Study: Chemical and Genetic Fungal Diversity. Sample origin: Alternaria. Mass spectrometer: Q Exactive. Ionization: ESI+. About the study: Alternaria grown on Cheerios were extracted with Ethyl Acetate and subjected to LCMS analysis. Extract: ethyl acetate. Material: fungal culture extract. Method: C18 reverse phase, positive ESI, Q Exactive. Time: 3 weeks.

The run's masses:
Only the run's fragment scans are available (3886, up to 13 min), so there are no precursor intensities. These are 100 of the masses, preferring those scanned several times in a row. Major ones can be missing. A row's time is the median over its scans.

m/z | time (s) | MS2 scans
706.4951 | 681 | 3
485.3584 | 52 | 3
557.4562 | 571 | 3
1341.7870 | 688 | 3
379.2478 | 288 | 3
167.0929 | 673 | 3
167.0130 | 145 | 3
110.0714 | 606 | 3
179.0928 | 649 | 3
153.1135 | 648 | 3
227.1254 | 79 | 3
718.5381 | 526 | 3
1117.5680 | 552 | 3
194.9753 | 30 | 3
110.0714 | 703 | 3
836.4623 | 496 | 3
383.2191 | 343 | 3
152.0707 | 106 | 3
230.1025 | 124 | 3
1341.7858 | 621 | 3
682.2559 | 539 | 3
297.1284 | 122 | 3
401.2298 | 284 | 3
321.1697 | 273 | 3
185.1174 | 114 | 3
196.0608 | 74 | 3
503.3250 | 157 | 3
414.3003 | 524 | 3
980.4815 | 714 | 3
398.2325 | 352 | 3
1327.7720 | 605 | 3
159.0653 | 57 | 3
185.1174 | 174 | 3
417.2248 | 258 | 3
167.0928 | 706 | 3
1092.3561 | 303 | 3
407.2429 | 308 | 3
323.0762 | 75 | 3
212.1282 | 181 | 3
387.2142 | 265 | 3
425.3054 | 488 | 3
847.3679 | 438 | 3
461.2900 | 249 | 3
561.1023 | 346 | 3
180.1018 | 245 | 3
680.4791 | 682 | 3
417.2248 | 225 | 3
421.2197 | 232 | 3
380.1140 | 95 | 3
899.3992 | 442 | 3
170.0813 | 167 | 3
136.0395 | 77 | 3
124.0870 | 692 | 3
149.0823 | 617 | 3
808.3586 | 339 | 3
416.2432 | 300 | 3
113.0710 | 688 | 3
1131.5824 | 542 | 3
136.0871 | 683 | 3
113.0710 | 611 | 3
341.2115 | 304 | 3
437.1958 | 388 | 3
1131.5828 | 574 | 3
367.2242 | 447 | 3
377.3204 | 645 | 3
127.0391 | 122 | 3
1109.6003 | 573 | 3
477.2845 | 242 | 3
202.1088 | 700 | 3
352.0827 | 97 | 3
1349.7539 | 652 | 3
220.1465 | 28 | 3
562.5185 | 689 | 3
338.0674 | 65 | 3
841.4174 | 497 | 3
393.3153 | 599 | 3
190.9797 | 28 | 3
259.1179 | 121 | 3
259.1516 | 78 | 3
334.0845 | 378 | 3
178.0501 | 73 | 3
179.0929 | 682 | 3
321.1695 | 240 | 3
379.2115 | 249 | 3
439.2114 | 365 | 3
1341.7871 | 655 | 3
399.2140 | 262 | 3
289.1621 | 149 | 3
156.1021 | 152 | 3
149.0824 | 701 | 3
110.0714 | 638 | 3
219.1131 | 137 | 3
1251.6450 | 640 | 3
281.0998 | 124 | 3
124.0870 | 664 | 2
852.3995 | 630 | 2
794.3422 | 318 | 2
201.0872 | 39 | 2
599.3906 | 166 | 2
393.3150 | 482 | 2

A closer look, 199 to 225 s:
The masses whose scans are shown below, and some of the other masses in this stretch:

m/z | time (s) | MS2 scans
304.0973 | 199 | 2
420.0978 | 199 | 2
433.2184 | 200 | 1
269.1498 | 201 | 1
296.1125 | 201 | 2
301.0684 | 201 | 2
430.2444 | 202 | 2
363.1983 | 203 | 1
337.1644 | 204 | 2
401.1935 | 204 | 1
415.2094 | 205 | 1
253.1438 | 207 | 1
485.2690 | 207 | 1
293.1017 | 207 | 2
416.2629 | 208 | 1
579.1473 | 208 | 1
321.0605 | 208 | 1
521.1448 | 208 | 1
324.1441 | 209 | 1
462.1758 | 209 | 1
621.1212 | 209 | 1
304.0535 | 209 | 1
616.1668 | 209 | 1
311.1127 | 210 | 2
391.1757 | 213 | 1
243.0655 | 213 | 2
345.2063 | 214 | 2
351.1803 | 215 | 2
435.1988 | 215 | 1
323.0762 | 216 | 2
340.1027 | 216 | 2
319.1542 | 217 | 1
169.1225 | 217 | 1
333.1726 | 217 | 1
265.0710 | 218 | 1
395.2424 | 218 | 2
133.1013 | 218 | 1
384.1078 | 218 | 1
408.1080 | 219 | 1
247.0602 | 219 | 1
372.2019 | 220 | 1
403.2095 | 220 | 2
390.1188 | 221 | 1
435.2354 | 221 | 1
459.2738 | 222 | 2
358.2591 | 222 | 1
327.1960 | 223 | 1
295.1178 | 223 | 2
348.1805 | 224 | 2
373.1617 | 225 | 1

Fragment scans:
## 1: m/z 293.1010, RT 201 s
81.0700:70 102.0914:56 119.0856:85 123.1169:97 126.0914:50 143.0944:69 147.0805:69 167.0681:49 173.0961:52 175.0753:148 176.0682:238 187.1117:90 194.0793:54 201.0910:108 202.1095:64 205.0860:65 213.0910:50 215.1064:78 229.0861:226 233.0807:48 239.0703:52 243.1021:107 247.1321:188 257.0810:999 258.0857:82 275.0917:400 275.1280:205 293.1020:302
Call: Likely Altenuene, COc1cc(O)c2c(c1)C1=CC(O)C(O)CC1(C)OC2=O (C15H16O6, [M+H]+). Confidence 0.71.
Peak assignments:
293.1020: C15H17O6+ precursor
275.0917: C15H15O5+ (loss of H2O)
257.0810: C15H13O4+ (loss of 2 H2O)
239.0703: C15H11O3+ (loss of 3 H2O)
233.0807: C13H13O4+ (loss of C2H4O2)
229.0861: C14H13O3+ (loss of CH2O2 + H2O)
215.1064: C14H15O2+ (loss of CH2O4)
213.0910: C14H13O2+ (loss of CH4O4)
205.0860: C12H13O3+ (loss of C3H4O3)
201.0910: C13H13O2+ (loss of C2H4O4)
187.1117: C13H15O+ (loss of C2H2O5)
175.0753: C11H11O2+ (loss of C4H6O4)
173.0961: C12H13O+ (loss of C3H4O5)
147.0805: C10H11O+ (loss of C5H6O5)
119.0856: C9H11+ (loss of C6H6O6)
81.0700: C6H9+
Ranked candidates for C15H16O6 [M+H]+:
0.71 Altenuene, COc1cc(O)c2c(c1)C1=CC(O)C(O)CC1(C)OC2=O
0.29 not listed

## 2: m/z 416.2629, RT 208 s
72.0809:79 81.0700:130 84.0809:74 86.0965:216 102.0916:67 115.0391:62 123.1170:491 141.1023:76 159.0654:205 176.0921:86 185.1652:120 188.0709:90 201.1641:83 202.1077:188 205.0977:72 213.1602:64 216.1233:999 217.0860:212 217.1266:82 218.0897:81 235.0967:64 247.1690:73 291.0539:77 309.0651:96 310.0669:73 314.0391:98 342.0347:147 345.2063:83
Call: Tentative composition C21H38NO7+. This scan alone may not settle the call. Confidence 0.71.
Peak assignments:
345.2063: C21H29O4+
217.0860: C13H13O3+
216.1233: C10H18NO4+
202.1077: C9H16NO4+
201.1641: C15H21+
188.0709: C11H10NO2+
176.0921: C7H14NO4+
159.0654: C7H11O4+
123.1170: C9H15+
115.0391: C5H7O3+
81.0700: C6H9+

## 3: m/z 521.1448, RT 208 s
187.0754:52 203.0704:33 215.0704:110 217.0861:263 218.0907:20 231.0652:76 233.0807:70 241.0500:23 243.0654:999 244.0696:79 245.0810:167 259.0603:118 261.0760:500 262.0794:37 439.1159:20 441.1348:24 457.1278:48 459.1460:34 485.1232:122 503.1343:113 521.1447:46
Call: Tentative composition C28H25O10+. Confidence 0.81.
Peak assignments:
521.1447: C28H25O10+ precursor
503.1343: C28H23O9+ (loss of H2O)
485.1232: C28H21O8+ (loss of 2 H2O)
457.1278: C27H21O7+ (loss of CH2O2 + H2O)
261.0760: C14H13O5+
259.0603: C14H11O5+
245.0810: C14H13O4+
243.0654: C14H11O4+
233.0807: C13H13O4+
231.0652: C13H11O4+
217.0861: C13H13O3+
215.0704: C13H11O3+
187.0754: C12H11O2+

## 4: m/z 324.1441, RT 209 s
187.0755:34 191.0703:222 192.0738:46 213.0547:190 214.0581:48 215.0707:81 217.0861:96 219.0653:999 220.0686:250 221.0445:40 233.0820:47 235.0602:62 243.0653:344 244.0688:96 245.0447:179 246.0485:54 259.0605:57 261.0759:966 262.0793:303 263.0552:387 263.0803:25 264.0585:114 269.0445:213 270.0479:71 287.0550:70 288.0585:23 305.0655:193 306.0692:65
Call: Tentative composition C16H22NO6+. Confidence 0.68.
Peak assignments:
261.0759: C14H13O5+
243.0653: C14H11O4+
235.0602: C12H11O5+ (loss of C4H11NO)
233.0820: C13H13O4+ (loss of C3H9NO2)
219.0653: C12H11O4+ (loss of C4H11NO2)
217.0861: C13H13O3+ (loss of C3H9NO3)
215.0707: C13H11O3+
213.0547: C13H9O3+
191.0703: C11H11O3+ (loss of C5H11NO3)

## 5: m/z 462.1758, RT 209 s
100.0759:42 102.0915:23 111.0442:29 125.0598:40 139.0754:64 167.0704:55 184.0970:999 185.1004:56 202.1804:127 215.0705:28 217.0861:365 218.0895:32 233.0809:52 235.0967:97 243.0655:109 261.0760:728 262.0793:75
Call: C23H28NO9+; most likely C23H27NO9 as [M+H]+. No structure assigned. Confidence 0.81.
Peak assignments:
261.0760: C14H13O5+
243.0655: C14H11O4+
235.0967: C13H15O4+
233.0809: C13H13O4+
217.0861: C13H13O3+
184.0970: C9H14NO3+
167.0704: C9H11O3+
139.0754: C8H11O2+
100.0759: C5H10NO+

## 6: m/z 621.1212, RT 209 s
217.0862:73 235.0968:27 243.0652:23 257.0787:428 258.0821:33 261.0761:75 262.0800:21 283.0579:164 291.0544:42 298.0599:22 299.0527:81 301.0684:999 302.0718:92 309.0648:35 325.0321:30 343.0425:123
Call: Tentative composition C29H26NaO14+. This ion alone may not settle the call. Confidence 0.71.
Peak assignments:
343.0425: C15H12NaO8+
301.0684: C14H14NaO6+
299.0527: C14H12NaO6+
283.0579: C14H12NaO5+
261.0761: C14H13O5+
257.0787: C13H14NaO4+
217.0862: C13H13O3+

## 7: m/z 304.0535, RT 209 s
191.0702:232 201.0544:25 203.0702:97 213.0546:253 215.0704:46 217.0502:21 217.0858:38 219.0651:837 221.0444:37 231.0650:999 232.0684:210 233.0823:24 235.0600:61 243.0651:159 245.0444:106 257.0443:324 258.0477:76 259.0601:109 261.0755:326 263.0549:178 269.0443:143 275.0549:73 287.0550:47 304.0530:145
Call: Tentative composition C15H11O7+. What was isolated is the M+1 isotope of that ion. Confidence 0.53.

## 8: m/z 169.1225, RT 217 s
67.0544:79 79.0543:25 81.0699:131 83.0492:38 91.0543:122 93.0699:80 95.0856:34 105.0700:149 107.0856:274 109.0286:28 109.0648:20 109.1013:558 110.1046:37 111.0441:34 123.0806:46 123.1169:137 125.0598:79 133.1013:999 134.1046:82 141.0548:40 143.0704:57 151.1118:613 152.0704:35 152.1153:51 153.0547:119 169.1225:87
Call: Composition C10H17O2+; not identified further. Confidence 1.00. Class: Lactones.
Peak assignments:
169.1225: C10H17O2+ precursor
151.1118: C10H15O+ (loss of H2O)
133.1013: C10H13+ (loss of 2 H2O)
125.0598: C7H9O2+ (loss of C3H8)
123.1169: C9H15+ (loss of CH2O2)
123.0806: C8H11O+ (loss of C2H6O)
109.1013: C8H13+ (loss of C2H4O2)
107.0856: C8H11+ (loss of C2H6O2)
105.0700: C8H9+
93.0699: C7H9+ (loss of C3H8O2)
91.0543: C7H7+
81.0699: C6H9+ (loss of C4H8O2)
67.0544: C5H7+ (loss of C5H10O2)

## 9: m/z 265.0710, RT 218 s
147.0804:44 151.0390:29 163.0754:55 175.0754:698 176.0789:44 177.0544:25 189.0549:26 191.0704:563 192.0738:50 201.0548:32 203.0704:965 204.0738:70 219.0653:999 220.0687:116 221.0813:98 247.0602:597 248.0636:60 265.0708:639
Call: C13H13O6+; most likely C13H12O6 as [M+H]+. No structure assigned. Confidence 0.95.
Peak assignments:
265.0708: C13H13O6+ precursor
247.0602: C13H11O5+ (loss of H2O)
221.0813: C12H13O4+ (loss of CO2)
219.0653: C12H11O4+ (loss of CH2O2)
203.0704: C12H11O3+ (loss of CH2O3)
191.0704: C11H11O3+ (loss of C2H2O3)
175.0754: C11H11O2+ (loss of C2H2O4)
163.0754: C10H11O2+ (loss of C3H2O4)
147.0804: C10H11O+ (loss of C3H2O5)
Ranked candidates for C13H12O6 [M+H]+:
0.26 COc1cc(O)c2c(c1)C1OC(=O)CC1(C)OC2=O
0.74 not listed

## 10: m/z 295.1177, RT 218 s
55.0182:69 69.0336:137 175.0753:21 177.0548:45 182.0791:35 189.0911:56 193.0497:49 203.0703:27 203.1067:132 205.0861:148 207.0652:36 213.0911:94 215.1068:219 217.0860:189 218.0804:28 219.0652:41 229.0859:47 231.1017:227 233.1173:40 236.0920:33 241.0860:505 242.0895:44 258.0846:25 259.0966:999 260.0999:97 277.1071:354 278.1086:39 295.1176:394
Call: C15H19O6+; most likely C15H18O6 as [M+H]+. No structure assigned. Confidence 0.98.
Peak assignments:
295.1176: C15H19O6+ precursor
277.1071: C15H17O5+ (loss of H2O)
259.0966: C15H15O4+ (loss of 2 H2O)
241.0860: C15H13O3+ (loss of 3 H2O)
233.1173: C14H17O3+ (loss of CH2O3)
231.1017: C14H15O3+ (loss of CH2O2 + H2O)
229.0859: C14H13O3+
219.0652: C12H11O4+ (loss of C3H8O2)
217.0860: C13H13O3+ (loss of C2H6O3)
215.1068: C14H15O2+ (loss of CH4O4)
213.0911: C14H13O2+
205.0861: C12H13O3+ (loss of C3H6O3)
203.1067: C13H15O2+ (loss of C2H4O4)
193.0497: C10H9O4+ (loss of C5H10O2)
189.0911: C12H13O2+ (loss of C3H6O4)
177.0548: C10H9O3+ (loss of C5H10O3)
69.0336: C4H5O+
55.0182: C3H3O+
Ranked candidates for C15H18O6 [M+H]+:
0.29 COc1cc(O)c2c(c1)C1CC(O)C(O)CC1(C)OC2=O
0.03 Scytalol A, COc1cc(O)c2c(c1)C(O)C1CC(C)(O)OCC1C2=O
0.68 not listed

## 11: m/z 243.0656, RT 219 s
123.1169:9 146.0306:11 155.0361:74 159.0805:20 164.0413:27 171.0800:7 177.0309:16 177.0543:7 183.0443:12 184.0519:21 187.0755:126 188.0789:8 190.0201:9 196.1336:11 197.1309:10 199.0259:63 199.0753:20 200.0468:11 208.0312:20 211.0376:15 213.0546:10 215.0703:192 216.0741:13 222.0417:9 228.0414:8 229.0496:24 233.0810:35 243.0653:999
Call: Composition C14H11O4+; not identified further. Confidence 1.00.
Peak assignments:
243.0653: C14H11O4+ precursor
229.0496: C13H9O4+ (loss of CH2)
215.0703: C13H11O3+ (loss of CO)
213.0546: C13H9O3+ (loss of CH2O)
199.0753: C13H11O2+ (loss of CO2)
187.0755: C12H11O2+ (loss of C2O2)
184.0519: C12H8O2+•
183.0443: C12H7O2+ (loss of C2H4O2)
159.0805: C11H11O+ (loss of C3O3)

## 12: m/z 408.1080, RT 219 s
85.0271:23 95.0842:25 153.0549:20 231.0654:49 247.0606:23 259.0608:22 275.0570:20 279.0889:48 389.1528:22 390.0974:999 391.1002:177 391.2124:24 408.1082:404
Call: Tentative composition C22H18NO7+. Confidence 0.68.
Peak assignments:
408.1082: C22H18NO7+ precursor
390.0974: C22H16NO6+ (loss of H2O)
231.0654: C13H11O4+ (loss of C9H7NO3)

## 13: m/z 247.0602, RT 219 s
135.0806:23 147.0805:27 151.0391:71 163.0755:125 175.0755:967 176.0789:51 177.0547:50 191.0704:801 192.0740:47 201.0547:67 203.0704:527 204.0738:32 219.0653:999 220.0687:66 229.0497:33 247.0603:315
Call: Comes out with scan 9, and the two masses fit one molecule, C13H12O6, as [M+H]+ there and [M+H-H2O]+ here. The ion is then C13H11O5+.
Peak assignments:
247.0603: C13H11O5+ precursor
219.0653: C12H11O4+ (loss of CO)
203.0704: C12H11O3+ (loss of CO2)
201.0547: C12H9O3+ (loss of CH2O2)
191.0704: C11H11O3+ (loss of C2O2)
177.0547: C10H9O3+ (loss of C3H2O2)
175.0755: C11H11O2+ (loss of C2O3)
163.0755: C10H11O2+ (loss of C3O3)
151.0391: C8H7O3+ (loss of C5H4O2)

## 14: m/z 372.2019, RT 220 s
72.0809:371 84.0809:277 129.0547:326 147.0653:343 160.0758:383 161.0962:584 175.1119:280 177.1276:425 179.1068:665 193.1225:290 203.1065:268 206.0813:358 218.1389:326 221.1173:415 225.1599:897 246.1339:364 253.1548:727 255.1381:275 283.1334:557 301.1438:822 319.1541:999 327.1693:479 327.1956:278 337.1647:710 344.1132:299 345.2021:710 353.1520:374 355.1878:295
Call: Composition C18H30NO7+; not identified further. Confidence 1.00.
Peak assignments:
337.1647: C18H25O6+ (loss of H2O + NH3)
319.1541: C18H23O5+ (loss of 2 H2O + NH3)
301.1438: C18H21O4+
283.1334: C18H19O3+
255.1381: C17H19O2+
246.1339: C11H20NO5+ (loss of C7H10O2)
221.1173: C13H17O3+ (loss of C5H13NO4)
218.1389: C10H20NO4+ (loss of C8H10O3)
203.1065: C13H15O2+
193.1225: C12H17O2+ (loss of C6H13NO5)
179.1068: C11H15O2+ (loss of C7H15NO5)
177.1276: C12H17O+ (loss of C6H13NO6)
175.1119: C12H15O+ (loss of C6H15NO6)
161.0962: C11H13O+
160.0758: C10H10NO+
147.0653: C6H11O4+
129.0547: C6H9O3+

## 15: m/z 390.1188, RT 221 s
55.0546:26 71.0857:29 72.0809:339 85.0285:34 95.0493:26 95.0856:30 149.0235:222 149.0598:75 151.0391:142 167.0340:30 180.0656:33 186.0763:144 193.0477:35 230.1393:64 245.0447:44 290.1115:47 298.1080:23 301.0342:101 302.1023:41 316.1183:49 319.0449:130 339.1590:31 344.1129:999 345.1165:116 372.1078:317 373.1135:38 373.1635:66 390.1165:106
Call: C19H20NO8+; most likely C19H19NO8 as [M+H]+. No structure assigned. Confidence 0.83.
Peak assignments:
390.1165: C19H20NO8+ precursor
372.1078: C19H18NO7+ (loss of H2O)
344.1129: C18H18NO6+ (loss of CH2O2)
319.0449: C15H11O8+ (loss of C4H9N)
316.1183: C17H18NO5+ (loss of C2H2O3)
302.1023: C16H16NO5+ (loss of C3H4O3)
301.0342: C15H9O7+ (loss of C4H11NO)
245.0447: C13H9O5+ (loss of C6H11NO3)
186.0763: C8H12NO4+
151.0391: C8H7O3+
149.0598: C9H9O2+
149.0235: C8H5O3+
72.0809: C4H10N+

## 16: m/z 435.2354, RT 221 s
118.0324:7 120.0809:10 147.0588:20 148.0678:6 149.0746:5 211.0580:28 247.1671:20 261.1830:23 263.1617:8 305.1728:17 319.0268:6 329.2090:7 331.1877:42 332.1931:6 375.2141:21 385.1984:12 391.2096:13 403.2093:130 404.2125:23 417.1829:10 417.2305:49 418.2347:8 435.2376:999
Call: C22H36NaO7+; most likely C22H36O7 as [M+Na]+. No structure assigned. Confidence 0.97.
Peak assignments:
435.2376: C22H36NaO7+ precursor
403.2093: C21H32NaO6+ (loss of CH4O)
391.2096: C20H32NaO6+ (loss of C2H4O)
375.2141: C20H32NaO5+ (loss of C2H4O2)
331.1877: C18H28NaO4+ (loss of C4H8O3)
329.2090: C19H30NaO3+ (loss of C3H6O4)
305.1728: C16H26NaO4+ (loss of C6H10O3)
263.1617: C14H24NaO3+ (loss of C8H12O4)
261.1830: C15H26NaO2+ (loss of C7H10O5)
247.1671: C14H24NaO2+ (loss of C8H12O5)
211.0580: C8H12NaO5+

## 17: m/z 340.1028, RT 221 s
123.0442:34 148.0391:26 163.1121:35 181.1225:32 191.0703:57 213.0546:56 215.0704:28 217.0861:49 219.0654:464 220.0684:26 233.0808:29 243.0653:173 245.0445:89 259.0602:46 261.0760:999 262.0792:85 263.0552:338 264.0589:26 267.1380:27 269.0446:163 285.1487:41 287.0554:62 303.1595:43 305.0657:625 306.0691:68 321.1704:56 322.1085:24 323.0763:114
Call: C15H18NO8+; most likely C15H14O8 as [M+NH4]+. No structure assigned. Confidence 0.99.
Peak assignments:
323.0763: C15H15O8+ (loss of NH3)
305.0657: C15H13O7+ (loss of H2O + NH3)
287.0554: C15H11O6+ (loss of 2 H2O + NH3)
269.0446: C15H9O5+
263.0552: C13H11O6+ (loss of C2H7NO2)
261.0760: C14H13O5+ (loss of CH5NO3)
259.0602: C14H11O5+
245.0445: C13H9O5+
243.0653: C14H11O4+
219.0654: C12H11O4+ (loss of C3H7NO4)
217.0861: C13H13O3+ (loss of C2H5NO5)
213.0546: C13H9O3+
191.0703: C11H11O3+ (loss of C4H7NO5)
Ranked candidates for C15H14O8 [M+NH4]+:
0.30 COc1cc(O)c(C(=O)O)c(C2=CC(=O)OC2(C)CC(=O)O)c1
0.16 COc1cc(O)c2c(c1)C1(CC(=O)O)OC(=O)CC1(C)OC2=O
0.14 COc1cc(O)c2c(c1)C(=CC(=O)O)C(C)(CC(=O)O)OC2=O
0.06 COc1cc(O)c2c(c1)C1(CC(=O)OC1(C)CC(=O)O)OC2=O
0.34 not listed

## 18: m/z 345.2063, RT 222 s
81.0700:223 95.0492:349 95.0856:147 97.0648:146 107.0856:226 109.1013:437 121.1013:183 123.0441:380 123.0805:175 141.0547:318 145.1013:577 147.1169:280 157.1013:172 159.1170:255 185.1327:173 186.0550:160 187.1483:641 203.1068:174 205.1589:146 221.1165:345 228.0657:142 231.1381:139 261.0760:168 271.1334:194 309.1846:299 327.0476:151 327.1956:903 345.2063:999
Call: Composition C21H29O4+; not identified further. Confidence 1.00.
Peak assignments:
345.2063: C21H29O4+ precursor
327.1956: C21H27O3+ (loss of H2O)
309.1846: C21H25O2+ (loss of 2 H2O)
271.1334: C17H19O3+ (loss of C4H10O)
231.1381: C15H19O2+ (loss of C6H10O2)
221.1165: C13H17O3+ (loss of C8H12O)
205.1589: C14H21O+ (loss of C7H8O3)
203.1068: C13H15O2+ (loss of C8H14O2)
187.1483: C14H19+ (loss of C7H10O4)
185.1327: C14H17+ (loss of C7H12O4)
159.1170: C12H15+ (loss of C9H14O4)
157.1013: C12H13+ (loss of C9H16O4)
147.1169: C11H15+ (loss of C10H14O4)
145.1013: C11H13+
141.0547: C7H9O3+
123.0805: C8H11O+
123.0441: C7H7O2+
121.1013: C9H13+
109.1013: C8H13+
107.0856: C8H11+
97.0648: C6H9O+
95.0856: C7H11+
95.0492: C6H7O+
81.0700: C6H9+

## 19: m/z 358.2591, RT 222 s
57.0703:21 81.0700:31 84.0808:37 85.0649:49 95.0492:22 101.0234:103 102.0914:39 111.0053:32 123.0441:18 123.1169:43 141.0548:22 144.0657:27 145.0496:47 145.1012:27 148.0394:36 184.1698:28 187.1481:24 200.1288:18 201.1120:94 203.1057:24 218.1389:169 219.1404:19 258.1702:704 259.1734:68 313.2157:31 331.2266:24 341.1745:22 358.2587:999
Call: C19H36NO5+; most likely C19H35NO5 as [M+H]+. No structure assigned. Confidence 0.97.
Peak assignments:
358.2587: C19H36NO5+ precursor
258.1702: C13H24NO4+ (loss of C6H12O)
218.1389: C10H20NO4+ (loss of C9H16O)
201.1120: C10H17O4+ (loss of C9H19NO)
184.1698: C11H22NO+ (loss of C8H14O4)
148.0394: C8H6NO2+
145.0496: C6H9O4+
123.1169: C9H15+
102.0914: C5H12NO+
101.0234: C4H5O3+
85.0649: C5H9O+
84.0808: C5H10N+
81.0700: C6H9+
Ranked candidates for C19H35NO5 [M+H]+:
0.20 CCCCOC(=O)CCC(=O)OCCN1C(C)(C)CC(O)CC1(C)C (in silico)
0.03 CC(C)COC(=O)CCC(=O)OCCN1C(C)(C)CC(O)CC1(C)C (in silico)
0.77 not listed

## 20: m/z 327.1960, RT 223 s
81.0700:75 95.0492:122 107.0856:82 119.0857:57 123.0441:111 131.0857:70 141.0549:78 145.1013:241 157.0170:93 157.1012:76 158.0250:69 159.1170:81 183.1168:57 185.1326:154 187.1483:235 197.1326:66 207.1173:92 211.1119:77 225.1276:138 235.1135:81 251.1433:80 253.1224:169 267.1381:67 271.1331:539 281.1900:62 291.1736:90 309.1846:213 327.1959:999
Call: Composition C21H27O3+; not identified further. Confidence 1.00.
Peak assignments:
327.1959: C21H27O3+ precursor
309.1846: C21H25O2+ (loss of H2O)
291.1736: C21H23O+ (loss of 2 H2O)
281.1900: C20H25O+ (loss of CH2O2)
271.1331: C17H19O3+ (loss of C4H8)
267.1381: C18H19O2+ (loss of C3H8O)
253.1224: C17H17O2+ (loss of C4H10O)
251.1433: C18H19O+ (loss of C3H8O2)
225.1276: C16H17O+ (loss of C5H10O2)
211.1119: C15H15O+ (loss of C6H12O2)
207.1173: C16H15+ (loss of C5H12O3)
197.1326: C15H17+ (loss of C6H10O3)
187.1483: C14H19+ (loss of C7H8O3)
185.1326: C14H17+ (loss of C7H10O3)
183.1168: C14H15+ (loss of C7H12O3)
159.1170: C12H15+ (loss of C9H12O3)
157.1012: C12H13+ (loss of C9H14O3)
145.1013: C11H13+ (loss of C10H14O3)
141.0549: C7H9O3+ (loss of C14H18)
131.0857: C10H11+ (loss of C11H16O3)
123.0441: C7H7O2+
119.0857: C9H11+
107.0856: C8H11+
95.0492: C6H7O+
81.0700: C6H9+

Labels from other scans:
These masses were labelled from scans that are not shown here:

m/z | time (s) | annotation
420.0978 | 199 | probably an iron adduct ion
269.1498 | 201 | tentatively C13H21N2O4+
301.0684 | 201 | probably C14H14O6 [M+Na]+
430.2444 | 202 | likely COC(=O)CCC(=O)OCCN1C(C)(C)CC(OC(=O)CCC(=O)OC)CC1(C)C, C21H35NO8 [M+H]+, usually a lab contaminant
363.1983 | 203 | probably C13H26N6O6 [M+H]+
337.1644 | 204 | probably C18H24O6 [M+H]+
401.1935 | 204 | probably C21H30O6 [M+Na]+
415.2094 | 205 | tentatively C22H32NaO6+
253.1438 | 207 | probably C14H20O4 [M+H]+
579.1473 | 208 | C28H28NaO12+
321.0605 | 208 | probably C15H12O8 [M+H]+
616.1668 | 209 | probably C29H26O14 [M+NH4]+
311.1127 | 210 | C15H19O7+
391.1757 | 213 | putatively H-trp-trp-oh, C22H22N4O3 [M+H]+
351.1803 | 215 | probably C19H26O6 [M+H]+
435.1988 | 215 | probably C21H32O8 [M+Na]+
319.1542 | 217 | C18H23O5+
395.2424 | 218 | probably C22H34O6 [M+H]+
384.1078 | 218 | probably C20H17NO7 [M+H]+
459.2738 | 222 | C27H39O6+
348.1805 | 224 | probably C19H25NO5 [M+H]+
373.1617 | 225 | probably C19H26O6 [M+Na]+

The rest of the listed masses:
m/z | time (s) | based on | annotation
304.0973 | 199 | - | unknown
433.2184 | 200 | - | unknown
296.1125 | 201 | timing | probably [M+NH4]+ of the molecule that gives 301.0684 (C14H14O6)
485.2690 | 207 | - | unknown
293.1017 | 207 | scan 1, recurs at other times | likely Altenuene, C15H16O6 [M+H]+ (perhaps background, or a peak's tail)
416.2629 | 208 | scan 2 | tentatively C21H38NO7+
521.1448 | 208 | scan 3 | tentatively C28H25O10+
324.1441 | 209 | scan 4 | tentatively C16H22NO6+
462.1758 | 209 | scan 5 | probably C23H27NO9 [M+H]+
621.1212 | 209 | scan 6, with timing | probably [M+Na]+ of the molecule that gives 616.1668 (C29H26O14)
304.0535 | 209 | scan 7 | perhaps an isotope peak of C15H11O7+
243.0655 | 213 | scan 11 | C14H11O4+
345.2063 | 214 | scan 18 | C21H29O4+
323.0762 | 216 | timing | probably [M+H]+ of the molecule that gives 340.1027 (C15H14O8)
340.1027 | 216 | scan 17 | probably C15H14O8 [M+NH4]+
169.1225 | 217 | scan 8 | C10H17O2+
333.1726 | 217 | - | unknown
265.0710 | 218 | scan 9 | probably C13H12O6 [M+H]+
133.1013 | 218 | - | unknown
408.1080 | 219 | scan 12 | tentatively C22H18NO7+
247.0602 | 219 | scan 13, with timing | probably [M+H-H2O]+ of the molecule that gives 265.0710 (C13H12O6)
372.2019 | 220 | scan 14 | C18H30NO7+
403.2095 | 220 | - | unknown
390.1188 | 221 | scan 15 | probably C19H19NO8 [M+H]+
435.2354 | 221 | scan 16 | probably C22H36O7 [M+Na]+
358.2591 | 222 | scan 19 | probably C19H35NO5 [M+H]+
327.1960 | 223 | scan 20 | C21H27O3+
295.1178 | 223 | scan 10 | probably C15H18O6 [M+H]+

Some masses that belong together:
- At 201 s, 2 masses probably come from one molecule, C14H14O6: 301.0684 [M+Na]+ and 296.1125 [M+NH4]+.
- At 209 s, 2 masses probably come from one molecule, C29H26O14: 616.1668 [M+NH4]+ and 621.1212 [M+Na]+.
- At 216 s, 2 masses probably come from one molecule, C15H14O8: 340.1027 [M+NH4]+ and 323.0762 [M+H]+.
- At 218 s, 2 masses probably come from one molecule, C13H12O6: 265.0710 [M+H]+ and 247.0602 [M+H-H2O]+.